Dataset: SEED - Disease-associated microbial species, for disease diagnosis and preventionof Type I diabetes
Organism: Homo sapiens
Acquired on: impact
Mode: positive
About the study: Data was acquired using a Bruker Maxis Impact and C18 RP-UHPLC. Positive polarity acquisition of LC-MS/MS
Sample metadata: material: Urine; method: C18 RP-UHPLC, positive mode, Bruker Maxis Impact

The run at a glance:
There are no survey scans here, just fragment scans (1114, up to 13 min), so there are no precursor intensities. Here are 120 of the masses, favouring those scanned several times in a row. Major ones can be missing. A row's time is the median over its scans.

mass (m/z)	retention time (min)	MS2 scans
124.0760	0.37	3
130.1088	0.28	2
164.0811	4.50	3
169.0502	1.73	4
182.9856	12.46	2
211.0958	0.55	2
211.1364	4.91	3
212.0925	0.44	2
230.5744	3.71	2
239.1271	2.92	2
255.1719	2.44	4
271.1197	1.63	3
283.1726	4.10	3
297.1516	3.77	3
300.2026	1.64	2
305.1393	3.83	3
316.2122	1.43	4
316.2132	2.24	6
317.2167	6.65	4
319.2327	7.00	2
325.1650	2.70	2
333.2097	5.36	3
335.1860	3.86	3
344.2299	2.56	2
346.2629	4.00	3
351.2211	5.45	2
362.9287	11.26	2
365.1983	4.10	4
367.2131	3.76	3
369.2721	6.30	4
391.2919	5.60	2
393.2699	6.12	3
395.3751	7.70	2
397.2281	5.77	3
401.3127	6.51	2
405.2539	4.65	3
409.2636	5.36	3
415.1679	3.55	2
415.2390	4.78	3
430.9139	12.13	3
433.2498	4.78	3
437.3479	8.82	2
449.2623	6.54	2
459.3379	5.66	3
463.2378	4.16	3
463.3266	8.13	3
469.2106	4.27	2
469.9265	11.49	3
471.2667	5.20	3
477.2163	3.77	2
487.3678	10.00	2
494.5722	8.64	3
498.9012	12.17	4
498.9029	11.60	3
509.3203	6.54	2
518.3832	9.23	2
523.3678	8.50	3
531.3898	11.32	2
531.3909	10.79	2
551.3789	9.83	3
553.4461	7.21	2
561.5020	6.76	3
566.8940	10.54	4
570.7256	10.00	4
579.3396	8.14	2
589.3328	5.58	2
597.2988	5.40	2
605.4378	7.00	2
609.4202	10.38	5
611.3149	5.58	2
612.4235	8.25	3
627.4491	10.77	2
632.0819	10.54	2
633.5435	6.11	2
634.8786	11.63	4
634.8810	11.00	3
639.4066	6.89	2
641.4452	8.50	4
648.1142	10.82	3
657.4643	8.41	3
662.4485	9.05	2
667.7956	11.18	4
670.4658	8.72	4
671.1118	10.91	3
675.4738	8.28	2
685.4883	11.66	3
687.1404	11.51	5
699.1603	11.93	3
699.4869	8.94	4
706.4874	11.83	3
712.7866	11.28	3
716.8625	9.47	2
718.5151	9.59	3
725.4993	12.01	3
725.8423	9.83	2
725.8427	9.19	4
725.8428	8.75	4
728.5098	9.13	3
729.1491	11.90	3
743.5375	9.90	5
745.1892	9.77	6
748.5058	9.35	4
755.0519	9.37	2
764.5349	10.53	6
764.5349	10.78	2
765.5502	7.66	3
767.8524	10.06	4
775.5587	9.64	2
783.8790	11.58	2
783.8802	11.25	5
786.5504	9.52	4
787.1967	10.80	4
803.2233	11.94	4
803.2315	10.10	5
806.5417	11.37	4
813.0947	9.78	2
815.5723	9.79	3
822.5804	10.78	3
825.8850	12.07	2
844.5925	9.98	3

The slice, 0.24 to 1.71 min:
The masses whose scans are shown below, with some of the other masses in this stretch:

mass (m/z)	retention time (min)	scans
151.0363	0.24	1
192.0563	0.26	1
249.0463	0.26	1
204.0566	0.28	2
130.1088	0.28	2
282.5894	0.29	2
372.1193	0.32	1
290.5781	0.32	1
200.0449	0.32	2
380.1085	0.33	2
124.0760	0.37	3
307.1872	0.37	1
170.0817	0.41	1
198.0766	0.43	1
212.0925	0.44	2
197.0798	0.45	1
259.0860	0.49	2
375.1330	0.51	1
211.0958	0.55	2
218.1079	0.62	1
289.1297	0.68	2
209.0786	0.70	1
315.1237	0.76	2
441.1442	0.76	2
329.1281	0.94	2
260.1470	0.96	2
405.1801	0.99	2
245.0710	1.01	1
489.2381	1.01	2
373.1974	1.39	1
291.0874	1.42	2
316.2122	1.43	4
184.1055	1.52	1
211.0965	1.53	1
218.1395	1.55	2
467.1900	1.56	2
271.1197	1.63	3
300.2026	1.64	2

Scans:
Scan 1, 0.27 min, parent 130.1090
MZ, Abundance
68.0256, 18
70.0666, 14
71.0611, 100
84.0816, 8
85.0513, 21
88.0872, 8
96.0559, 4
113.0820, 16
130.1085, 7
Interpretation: C4H12N5+; most likely C4H11N5 as [M+H]+. No structure assigned. Estimated probability 1.00. Class: Organonitrogen compounds.
Peak formulas, by exact mass: 130.1085: C4H12N5+ (precursor); 113.0820: C4H9N4+ loss of NH3; 88.0872: C3H10N3+ loss of CH2N2; 71.0611: C3H7N2+ loss of CH5N3

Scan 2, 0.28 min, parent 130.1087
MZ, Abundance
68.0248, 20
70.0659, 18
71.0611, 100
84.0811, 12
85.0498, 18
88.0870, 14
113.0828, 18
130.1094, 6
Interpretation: C4H12N5+; most likely C4H11N5 as [M+H]+. No structure assigned. Estimated probability 0.99. Class: Organonitrogen compounds.
Peak formulas, by exact mass: 130.1094: C4H12N5+ (precursor); 113.0828: C4H9N4+ loss of NH3; 88.0870: C3H10N3+ loss of CH2N2; 71.0611: C3H7N2+ loss of CH5N3

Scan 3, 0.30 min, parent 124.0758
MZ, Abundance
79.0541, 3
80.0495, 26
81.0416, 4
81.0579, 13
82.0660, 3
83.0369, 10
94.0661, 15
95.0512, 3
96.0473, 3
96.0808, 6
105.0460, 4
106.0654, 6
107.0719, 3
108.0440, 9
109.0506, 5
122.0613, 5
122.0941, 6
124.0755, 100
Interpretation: C7H10NO+; most likely C7H9NO as [M+H]+. No structure assigned. Estimated probability 0.94. Class: Pyridines and derivatives.
Peak formulas, by exact mass: 124.0755: C7H10NO+ (precursor); 108.0440: C6H6NO+ loss of CH4; 106.0654: C7H8N+ loss of H2O; 96.0808: C6H10N+ loss of CO; 94.0661: C6H8N+ loss of CH2O; 82.0660: C5H8N+ loss of C2H2O; 80.0495: C5H6N+ loss of C2H4O; 79.0541: C6H7+ loss of CH3NO

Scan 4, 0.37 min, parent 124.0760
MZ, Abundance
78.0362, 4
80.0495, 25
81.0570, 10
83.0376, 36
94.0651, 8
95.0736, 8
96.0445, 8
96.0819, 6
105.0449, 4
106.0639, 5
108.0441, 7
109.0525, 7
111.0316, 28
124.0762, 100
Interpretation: C7H10NO+; most likely C7H9NO as [M+H]+. No structure assigned. Estimated probability 0.97. Class: Pyridines and derivatives.
Peak formulas, by exact mass: 124.0762: C7H10NO+ (precursor); 108.0441: C6H6NO+ loss of CH4; 106.0639: C7H8N+ loss of H2O; 96.0819: C6H10N+ loss of CO; 96.0445: C5H6NO+ loss of C2H4; 94.0651: C6H8N+ loss of CH2O; 80.0495: C5H6N+ loss of C2H4O

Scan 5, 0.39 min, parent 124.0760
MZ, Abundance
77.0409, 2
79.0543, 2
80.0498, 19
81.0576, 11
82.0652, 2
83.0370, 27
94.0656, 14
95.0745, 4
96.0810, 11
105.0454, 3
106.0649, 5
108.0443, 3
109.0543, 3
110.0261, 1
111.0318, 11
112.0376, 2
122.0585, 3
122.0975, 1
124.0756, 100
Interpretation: C7H10NO+; most likely C7H9NO as [M+H]+. No structure assigned. Estimated probability 0.98.
Peak formulas, by exact mass: 124.0756: C7H10NO+ (precursor); 108.0443: C6H6NO+ loss of CH4; 106.0649: C7H8N+ loss of H2O; 96.0810: C6H10N+ loss of CO; 94.0656: C6H8N+ loss of CH2O; 82.0652: C5H8N+ loss of C2H2O; 80.0498: C5H6N+ loss of C2H4O; 79.0543: C6H7+ loss of CH3NO

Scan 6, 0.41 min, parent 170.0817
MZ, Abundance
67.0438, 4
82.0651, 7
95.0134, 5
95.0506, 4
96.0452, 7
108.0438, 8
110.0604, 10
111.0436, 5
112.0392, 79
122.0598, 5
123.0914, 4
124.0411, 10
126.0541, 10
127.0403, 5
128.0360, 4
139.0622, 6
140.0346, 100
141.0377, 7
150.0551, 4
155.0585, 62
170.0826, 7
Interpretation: C8H12NO3+; most likely C8H11NO3 as [M+H]+. No structure assigned. Estimated probability 0.98. Class: Phenols.
Ranked candidates for C8H11NO3 [M+H]+: 4-amino-2,5-dimethoxyphenol, COc1cc(O)c(OC)cc1N (6%); 5-amino-2,4-dimethoxyphenol, COc1cc(OC)c(O)cc1N (4%); something else (90%)
Peak formulas, by exact mass: 170.0826: C8H12NO3+ (precursor); 140.0346: C6H6NO3+ loss of C2H6; 128.0360: C5H6NO3+ loss of C3H6; 127.0403: C6H7O3+ loss of C2H5N; 126.0541: C6H8NO2+ loss of C2H4O; 124.0411: C6H6NO2+ loss of C2H6O; 122.0598: C7H8NO+ loss of CH4O2; 112.0392: C5H6NO2+ loss of C3H6O; 111.0436: C6H7O2+ loss of C2H5NO; 110.0604: C6H8NO+ loss of C2H4O2; 108.0438: C6H6NO+ loss of C2H6O2; 96.0452: C5H6NO+ loss of C3H6O2; 95.0506: C6H7O+ loss of C2H5NO2; 95.0134: C5H3O2+ loss of C3H9NO; 82.0651: C5H8N+ loss of C3H4O3

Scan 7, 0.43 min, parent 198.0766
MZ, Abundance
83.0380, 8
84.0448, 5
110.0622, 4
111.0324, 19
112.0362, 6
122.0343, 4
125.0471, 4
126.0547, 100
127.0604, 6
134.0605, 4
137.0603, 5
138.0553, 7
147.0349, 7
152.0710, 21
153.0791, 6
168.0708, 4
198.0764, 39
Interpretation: Tentative composition C9H12NO4+. Estimated probability 0.62.
Peak formulas, by exact mass: 198.0764: C9H12NO4+ (precursor); 152.0710: C8H10NO2+ loss of CH2O2; 138.0553: C7H8NO2+ loss of C2H4O2; 137.0603: C8H9O2+ loss of CH3NO2; 134.0605: C8H8NO+ loss of CH2O2 + H2O; 126.0547: C6H8NO2+ loss of C3H4O2; 84.0448: C4H6NO+

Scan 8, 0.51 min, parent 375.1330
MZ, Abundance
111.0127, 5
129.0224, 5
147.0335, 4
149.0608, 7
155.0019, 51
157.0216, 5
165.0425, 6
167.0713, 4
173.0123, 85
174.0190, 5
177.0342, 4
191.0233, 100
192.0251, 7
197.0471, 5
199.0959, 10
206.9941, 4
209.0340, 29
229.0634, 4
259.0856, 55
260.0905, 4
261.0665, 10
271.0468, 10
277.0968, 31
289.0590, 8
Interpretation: Reads as metal adduct ion. Estimated probability 0.55.

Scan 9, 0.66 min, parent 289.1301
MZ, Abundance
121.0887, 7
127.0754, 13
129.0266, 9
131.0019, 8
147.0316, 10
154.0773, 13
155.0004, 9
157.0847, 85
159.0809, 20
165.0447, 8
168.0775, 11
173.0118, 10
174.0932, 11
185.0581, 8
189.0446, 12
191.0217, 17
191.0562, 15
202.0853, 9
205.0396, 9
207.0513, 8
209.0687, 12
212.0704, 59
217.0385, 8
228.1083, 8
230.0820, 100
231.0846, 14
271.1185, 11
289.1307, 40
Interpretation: Tentative composition C14H17N4O3+. Estimated probability 0.82.
Peak formulas, by exact mass: 289.1307: C14H17N4O3+ (precursor); 271.1185: C14H15N4O2+ loss of H2O; 230.0820: C13H12NO3+ loss of CH5N3; 217.0385: C9H5N4O3+ loss of C5H12; 212.0704: C13H10NO2+ loss of CH7N3O; 207.0513: C8H7N4O3+ loss of C6H10; 202.0853: C12H12NO2+ loss of C2H5N3O; 191.0562: C8H7N4O2+ loss of C6H10O; 174.0932: C11H12NO+; 168.0775: C7H10N3O2+; 159.0809: C11H11O+; 127.0754: C7H11O2+

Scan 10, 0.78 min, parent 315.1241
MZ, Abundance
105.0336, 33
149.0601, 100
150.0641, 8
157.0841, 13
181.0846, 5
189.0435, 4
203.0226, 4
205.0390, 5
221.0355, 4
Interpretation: [M+H]+ of C18H18O5; probably Diethylene glycol dibenzoate, O=C(OCCOCCOC(=O)c1ccccc1)c1ccccc1 or a near isomer. Estimated probability 0.84.
Ranked candidates for C18H18O5 [M+H]+: Diethylene glycol dibenzoate, O=C(OCCOCCOC(=O)c1ccccc1)c1ccccc1 (42%); something else (58%)
Peak formulas, by exact mass: 181.0846: C10H13O3+; 149.0601: C9H9O2+; 105.0336: C7H5O+

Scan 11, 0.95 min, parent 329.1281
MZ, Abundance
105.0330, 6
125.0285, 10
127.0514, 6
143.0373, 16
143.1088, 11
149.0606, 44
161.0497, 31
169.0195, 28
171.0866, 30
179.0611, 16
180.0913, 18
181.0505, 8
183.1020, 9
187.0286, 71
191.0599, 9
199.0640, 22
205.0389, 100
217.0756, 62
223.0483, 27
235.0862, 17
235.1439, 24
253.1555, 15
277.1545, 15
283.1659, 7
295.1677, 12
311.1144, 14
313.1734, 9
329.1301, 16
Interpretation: Reads as metal adduct ion. Estimated probability 0.60.

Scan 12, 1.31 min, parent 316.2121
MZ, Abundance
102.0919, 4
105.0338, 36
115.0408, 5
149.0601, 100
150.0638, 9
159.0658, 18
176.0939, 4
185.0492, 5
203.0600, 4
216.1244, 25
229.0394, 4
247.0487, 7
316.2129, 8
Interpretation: Tentative composition C16H30NO5+. This scan alone may not settle the call. Estimated probability 0.65.
Ranked candidates for C16H29NO5 [M+H]+: COC(=O)CCC(=O)OCCN1C(C)(C)CC(O)CC1(C)C (26%); something else (74%)
Peak formulas, by exact mass: 316.2129: C16H30NO5+ (precursor); 216.1244: C10H18NO4+; 176.0939: C7H14NO4+; 159.0658: C7H11O4+; 149.0601: C9H9O2+; 115.0408: C5H7O3+; 105.0338: C7H5O+; 102.0919: C5H12NO+

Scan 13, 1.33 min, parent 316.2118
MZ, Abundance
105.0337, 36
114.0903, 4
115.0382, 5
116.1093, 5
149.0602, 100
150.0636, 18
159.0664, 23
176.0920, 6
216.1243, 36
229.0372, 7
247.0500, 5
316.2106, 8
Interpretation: [M+H]+ of C16H29NO5; a weak lead is COC(=O)CCC(=O)OCCN1C(C)(C)CC(O)CC1(C)C or something close to it. Estimated probability 0.52.
Ranked candidates for C16H29NO5 [M+H]+: COC(=O)CCC(=O)OCCN1C(C)(C)CC(O)CC1(C)C (41%); C=C(CC(=O)OC)OOCCN1C(C)(C)CC(O)CC1(C)C (7%); COC(=O)CCC(=O)OCCN1C(C)(C)CCC(O)C1(C)C (5%); something else (47%)
Peak formulas, by exact mass: 316.2106: C16H30NO5+ (precursor); 216.1243: C10H18NO4+; 176.0920: C7H14NO4+; 159.0664: C7H11O4+; 149.0602: C9H9O2+; 115.0382: C5H7O3+; 114.0903: C6H12NO+; 105.0337: C7H5O+

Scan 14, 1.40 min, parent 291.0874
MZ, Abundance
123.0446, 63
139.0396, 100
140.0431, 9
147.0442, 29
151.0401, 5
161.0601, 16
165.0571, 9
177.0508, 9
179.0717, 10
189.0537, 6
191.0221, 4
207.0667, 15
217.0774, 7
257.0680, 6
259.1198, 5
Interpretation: epicatechin, C15H14O6, [M+H]+, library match (level 2). SMILES c1(O)cc(C2Oc3cc(O)cc(O)c3CC2O)ccc1O Could also be 3`,4,4`,5,7-Pentahydroxyflavan (Oc1cc(O)c2c(c1)OC(c1ccc(O)c(O)c1)CC2O).
Peak formulas, by exact mass: 207.0667: C11H11O4+ loss of C4H4O2; 189.0537: C11H9O3+; 179.0717: C10H11O3+; 161.0601: C10H9O2+; 151.0401: C8H7O3+; 147.0442: C9H7O2+; 139.0396: C7H7O3+; 123.0446: C7H7O2+

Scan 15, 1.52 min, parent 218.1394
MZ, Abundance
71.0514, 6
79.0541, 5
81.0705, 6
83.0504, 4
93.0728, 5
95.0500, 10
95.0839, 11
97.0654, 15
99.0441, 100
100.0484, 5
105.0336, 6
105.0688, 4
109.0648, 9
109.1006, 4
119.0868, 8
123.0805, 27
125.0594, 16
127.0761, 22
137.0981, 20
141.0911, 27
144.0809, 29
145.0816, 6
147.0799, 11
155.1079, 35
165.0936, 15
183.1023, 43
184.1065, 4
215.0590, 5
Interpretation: C10H20NO4+; most likely C10H16O4 as [M+NH4]+. No structure assigned. Estimated probability 0.98.
Ranked candidates for C10H16O4 [M+NH4]+: 6,9-dioxo-decanoic acid, CC(=O)CCC(=O)CCCCC(=O)O (32%); 4-acetyl-4-hydroxyoctane-2,7-dione, CC(=O)CCC(O)(CC(C)=O)C(C)=O (3%); something else (65%)
Peak formulas, by exact mass: 183.1023: C10H15O3+ loss of H2O + NH3; 155.1079: C9H15O2+ loss of CH5NO2; 147.0799: C10H11O+; 141.0911: C8H13O2+ loss of C2H7NO2; 137.0981: C9H13O+; 127.0761: C7H11O2+ loss of C3H9NO2; 125.0594: C7H9O2+; 123.0805: C8H11O+; 119.0868: C9H11+; 109.1006: C8H13+; 109.0648: C7H9O+; 105.0688: C8H9+; 105.0336: C7H5O+; 99.0441: C5H7O2+; 97.0654: C6H9O+; 95.0839: C7H11+; 95.0500: C6H7O+; 83.0504: C5H7O+; 81.0705: C6H9+; 79.0541: C6H7+

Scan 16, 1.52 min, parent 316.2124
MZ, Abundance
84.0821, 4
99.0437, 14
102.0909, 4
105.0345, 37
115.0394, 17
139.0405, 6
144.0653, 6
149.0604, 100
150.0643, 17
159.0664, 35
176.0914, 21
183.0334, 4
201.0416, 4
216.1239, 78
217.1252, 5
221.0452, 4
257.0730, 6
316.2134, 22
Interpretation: [M+H]+ of C16H29NO5; a weak lead is COC(=O)CCC(=O)OCCN1C(C)(C)CC(O)CC1(C)C or something close to it. Estimated probability 0.52.
Ranked candidates for C16H29NO5 [M+H]+: COC(=O)CCC(=O)OCCN1C(C)(C)CC(O)CC1(C)C (41%); C=C(CC(=O)OC)OOCCN1C(C)(C)CC(O)CC1(C)C (7%); COC(=O)CCC(=O)OCCN1C(C)(C)CCC(O)C1(C)C (5%); something else (47%)
Peak formulas, by exact mass: 316.2134: C16H30NO5+ (precursor); 216.1239: C10H18NO4+; 176.0914: C7H14NO4+; 159.0664: C7H11O4+; 149.0604: C9H9O2+; 144.0653: C6H10NO3+; 139.0405: C7H7O3+; 115.0394: C5H7O3+; 105.0345: C7H5O+; 102.0909: C5H12NO+; 99.0437: C5H7O2+; 84.0821: C5H10N+

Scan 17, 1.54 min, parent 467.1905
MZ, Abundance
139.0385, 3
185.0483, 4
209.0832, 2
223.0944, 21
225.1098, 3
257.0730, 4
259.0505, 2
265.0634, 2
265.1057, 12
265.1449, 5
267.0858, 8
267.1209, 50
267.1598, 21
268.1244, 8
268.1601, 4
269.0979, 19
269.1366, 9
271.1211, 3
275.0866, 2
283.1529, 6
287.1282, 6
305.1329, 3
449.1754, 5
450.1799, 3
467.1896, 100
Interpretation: Tentative composition C21H32NaO10+. Another ion of the same compound would help confirm this. Estimated probability 0.59.
Peak formulas, by exact mass: 467.1896: C21H32NaO10+ (precursor); 449.1754: C21H30NaO9+ loss of H2O; 305.1329: C15H22NaO5+; 287.1282: C15H20NaO4+; 275.0866: C13H16NaO5+; 271.1211: C13H19O6+; 269.0979: C11H18NaO6+; 265.1449: C15H21O4+; 209.0832: C11H13O4+

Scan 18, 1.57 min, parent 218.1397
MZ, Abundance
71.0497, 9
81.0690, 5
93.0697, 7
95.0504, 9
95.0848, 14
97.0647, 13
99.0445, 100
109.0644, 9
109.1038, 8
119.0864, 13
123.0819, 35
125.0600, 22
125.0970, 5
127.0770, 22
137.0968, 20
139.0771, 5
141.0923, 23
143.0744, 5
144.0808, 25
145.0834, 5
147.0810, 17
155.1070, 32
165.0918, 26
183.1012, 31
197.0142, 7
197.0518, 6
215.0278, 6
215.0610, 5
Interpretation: C10H20NO4+; most likely C10H16O4 as [M+NH4]+. No structure assigned. Estimated probability 0.98.
Ranked candidates for C10H16O4 [M+NH4]+: 6,9-dioxo-decanoic acid, CC(=O)CCC(=O)CCCCC(=O)O (32%); 4-acetyl-4-hydroxyoctane-2,7-dione, CC(=O)CCC(O)(CC(C)=O)C(C)=O (3%); something else (65%)
Peak formulas, by exact mass: 183.1012: C10H15O3+ loss of H2O + NH3; 165.0918: C10H13O2+ loss of 2 H2O + NH3; 155.1070: C9H15O2+ loss of CH5NO2; 147.0810: C10H11O+; 141.0923: C8H13O2+ loss of C2H7NO2; 139.0771: C8H11O2+; 137.0968: C9H13O+; 127.0770: C7H11O2+ loss of C3H9NO2; 125.0970: C8H13O+ loss of C2H7NO3; 125.0600: C7H9O2+; 123.0819: C8H11O+; 119.0864: C9H11+; 109.0644: C7H9O+; 99.0445: C5H7O2+; 97.0647: C6H9O+; 95.0848: C7H11+; 95.0504: C6H7O+; 93.0697: C7H9+; 81.0690: C6H9+; 71.0497: C4H7O+

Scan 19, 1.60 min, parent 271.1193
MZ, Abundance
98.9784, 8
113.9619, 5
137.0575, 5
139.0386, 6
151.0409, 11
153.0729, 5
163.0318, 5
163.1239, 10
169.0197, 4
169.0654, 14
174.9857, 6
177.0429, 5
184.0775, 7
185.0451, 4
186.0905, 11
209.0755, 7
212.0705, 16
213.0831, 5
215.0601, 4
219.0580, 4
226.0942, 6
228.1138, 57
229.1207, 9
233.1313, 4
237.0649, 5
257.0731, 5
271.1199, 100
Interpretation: Ion formula C14H15N4O2+; adduct and structure open. This scan alone may not settle the call. Estimated probability 0.93.
Peak formulas, by exact mass: 271.1199: C14H15N4O2+ (precursor); 228.1138: C13H14N3O+ loss of HNCO; 212.0705: C13H10NO2+ loss of CH5N3; 186.0905: C12H12NO+ loss of C2H3N3O; 185.0451: C9H5N4O+ loss of C5H10O; 184.0775: C12H10NO+ loss of C2H5N3O; 169.0654: C12H9O+

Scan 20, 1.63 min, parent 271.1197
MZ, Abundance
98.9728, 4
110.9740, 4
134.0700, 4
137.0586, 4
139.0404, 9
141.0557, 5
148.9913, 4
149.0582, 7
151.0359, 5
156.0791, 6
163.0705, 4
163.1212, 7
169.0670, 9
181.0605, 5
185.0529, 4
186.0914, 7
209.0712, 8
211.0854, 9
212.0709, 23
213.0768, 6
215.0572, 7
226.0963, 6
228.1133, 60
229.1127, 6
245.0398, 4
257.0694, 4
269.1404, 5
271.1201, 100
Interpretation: Ion formula C14H15N4O2+; adduct and structure open. Estimated probability 0.95.
Peak formulas, by exact mass: 271.1201: C14H15N4O2+ (precursor); 228.1133: C13H14N3O+ loss of HNCO; 226.0963: C13H12N3O+ loss of CH3NO; 215.0572: C10H7N4O2+ loss of C4H8; 212.0709: C13H10NO2+ loss of CH5N3; 211.0854: C13H11N2O+ loss of CH4N2O; 209.0712: C13H9N2O+ loss of CH6N2O; 186.0914: C12H12NO+ loss of C2H3N3O; 169.0670: C12H9O+; 156.0791: C11H10N+; 134.0700: C7H8N3+

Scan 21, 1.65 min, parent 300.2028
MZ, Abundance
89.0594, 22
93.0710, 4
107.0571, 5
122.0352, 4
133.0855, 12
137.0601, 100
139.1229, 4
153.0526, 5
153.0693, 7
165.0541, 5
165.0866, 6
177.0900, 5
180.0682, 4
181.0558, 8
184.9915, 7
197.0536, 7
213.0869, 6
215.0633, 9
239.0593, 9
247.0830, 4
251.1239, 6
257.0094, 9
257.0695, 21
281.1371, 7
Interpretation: Tentatively Hexaethylene glycol, OCCOCCOCCOCCOCCOCCO (C12H26O7, [M+NH4]+). This scan alone may not settle the call. Estimated probability 0.52.
Ranked candidates for C12H26O7 [M+NH4]+: Hexaethylene glycol, OCCOCCOCCOCCOCCOCCO (52%); something else (48%)
Peak formulas, by exact mass: 137.0601: C8H9O2+; 133.0855: C6H13O3+; 93.0710: C7H9+; 89.0594: C4H9O2+

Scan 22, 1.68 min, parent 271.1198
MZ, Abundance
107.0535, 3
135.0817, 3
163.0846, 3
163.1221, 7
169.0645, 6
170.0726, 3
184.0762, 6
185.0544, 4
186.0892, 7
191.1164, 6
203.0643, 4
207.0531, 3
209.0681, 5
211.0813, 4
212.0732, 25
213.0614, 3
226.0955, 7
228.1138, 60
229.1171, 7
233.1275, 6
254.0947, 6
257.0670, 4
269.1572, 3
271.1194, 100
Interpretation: Tentative composition C14H15N4O2+. Estimated probability 0.51.
Peak formulas, by exact mass: 271.1194: C14H15N4O2+ (precursor); 254.0947: C14H12N3O2+ loss of NH3; 228.1138: C13H14N3O+ loss of HNCO; 226.0955: C13H12N3O+ loss of CH3NO; 212.0732: C13H10NO2+ loss of CH5N3; 207.0531: C13H7N2O+; 184.0762: C12H10NO+ loss of C2H5N3O; 170.0726: C10H8N3+; 169.0645: C12H9O+; 135.0817: C9H11O+

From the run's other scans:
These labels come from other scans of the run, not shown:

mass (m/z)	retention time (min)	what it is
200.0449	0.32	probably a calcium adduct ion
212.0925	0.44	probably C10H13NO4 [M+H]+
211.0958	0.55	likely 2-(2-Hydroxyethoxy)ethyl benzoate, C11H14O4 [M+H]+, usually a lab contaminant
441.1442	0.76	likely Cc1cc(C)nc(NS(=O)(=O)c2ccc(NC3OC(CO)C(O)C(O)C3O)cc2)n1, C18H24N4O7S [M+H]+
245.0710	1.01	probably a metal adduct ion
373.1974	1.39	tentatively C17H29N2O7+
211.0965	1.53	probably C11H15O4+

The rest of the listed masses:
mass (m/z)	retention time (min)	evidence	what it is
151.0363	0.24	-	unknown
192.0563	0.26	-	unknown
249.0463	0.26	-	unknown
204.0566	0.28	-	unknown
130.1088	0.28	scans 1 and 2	probably C4H11N5 [M+H]+
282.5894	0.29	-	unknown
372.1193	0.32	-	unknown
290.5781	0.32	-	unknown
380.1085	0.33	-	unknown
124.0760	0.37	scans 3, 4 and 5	probably C7H9NO [M+H]+
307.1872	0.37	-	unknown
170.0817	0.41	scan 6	probably C8H11NO3 [M+H]+
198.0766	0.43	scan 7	tentatively C9H12NO4+
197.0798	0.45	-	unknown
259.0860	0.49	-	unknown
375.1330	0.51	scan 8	probably a metal adduct ion
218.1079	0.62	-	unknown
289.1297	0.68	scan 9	tentatively C14H17N4O3+
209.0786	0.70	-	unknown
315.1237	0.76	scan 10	likely Diethylene glycol dibenzoate or an isomer, C18H18O5 [M+H]+, usually a lab contaminant
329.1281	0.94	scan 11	probably a metal adduct ion
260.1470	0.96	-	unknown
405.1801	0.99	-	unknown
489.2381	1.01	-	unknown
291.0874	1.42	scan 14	putatively epicatechin or an isomer, C15H14O6 [M+H]+
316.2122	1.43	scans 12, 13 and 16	tentatively COC(=O)CCC(=O)OCCN1C(C)(C)CC(O)CC1(C)C or an isomer, C16H29NO5 [M+H]+, usually a lab contaminant
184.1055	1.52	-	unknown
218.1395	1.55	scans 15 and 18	probably C10H16O4 [M+NH4]+
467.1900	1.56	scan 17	tentatively C21H32NaO10+
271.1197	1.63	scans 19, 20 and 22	probably C14H15N4O2+
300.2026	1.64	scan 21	tentatively Hexaethylene glycol, C12H26O7 [M+NH4]+, usually a lab contaminant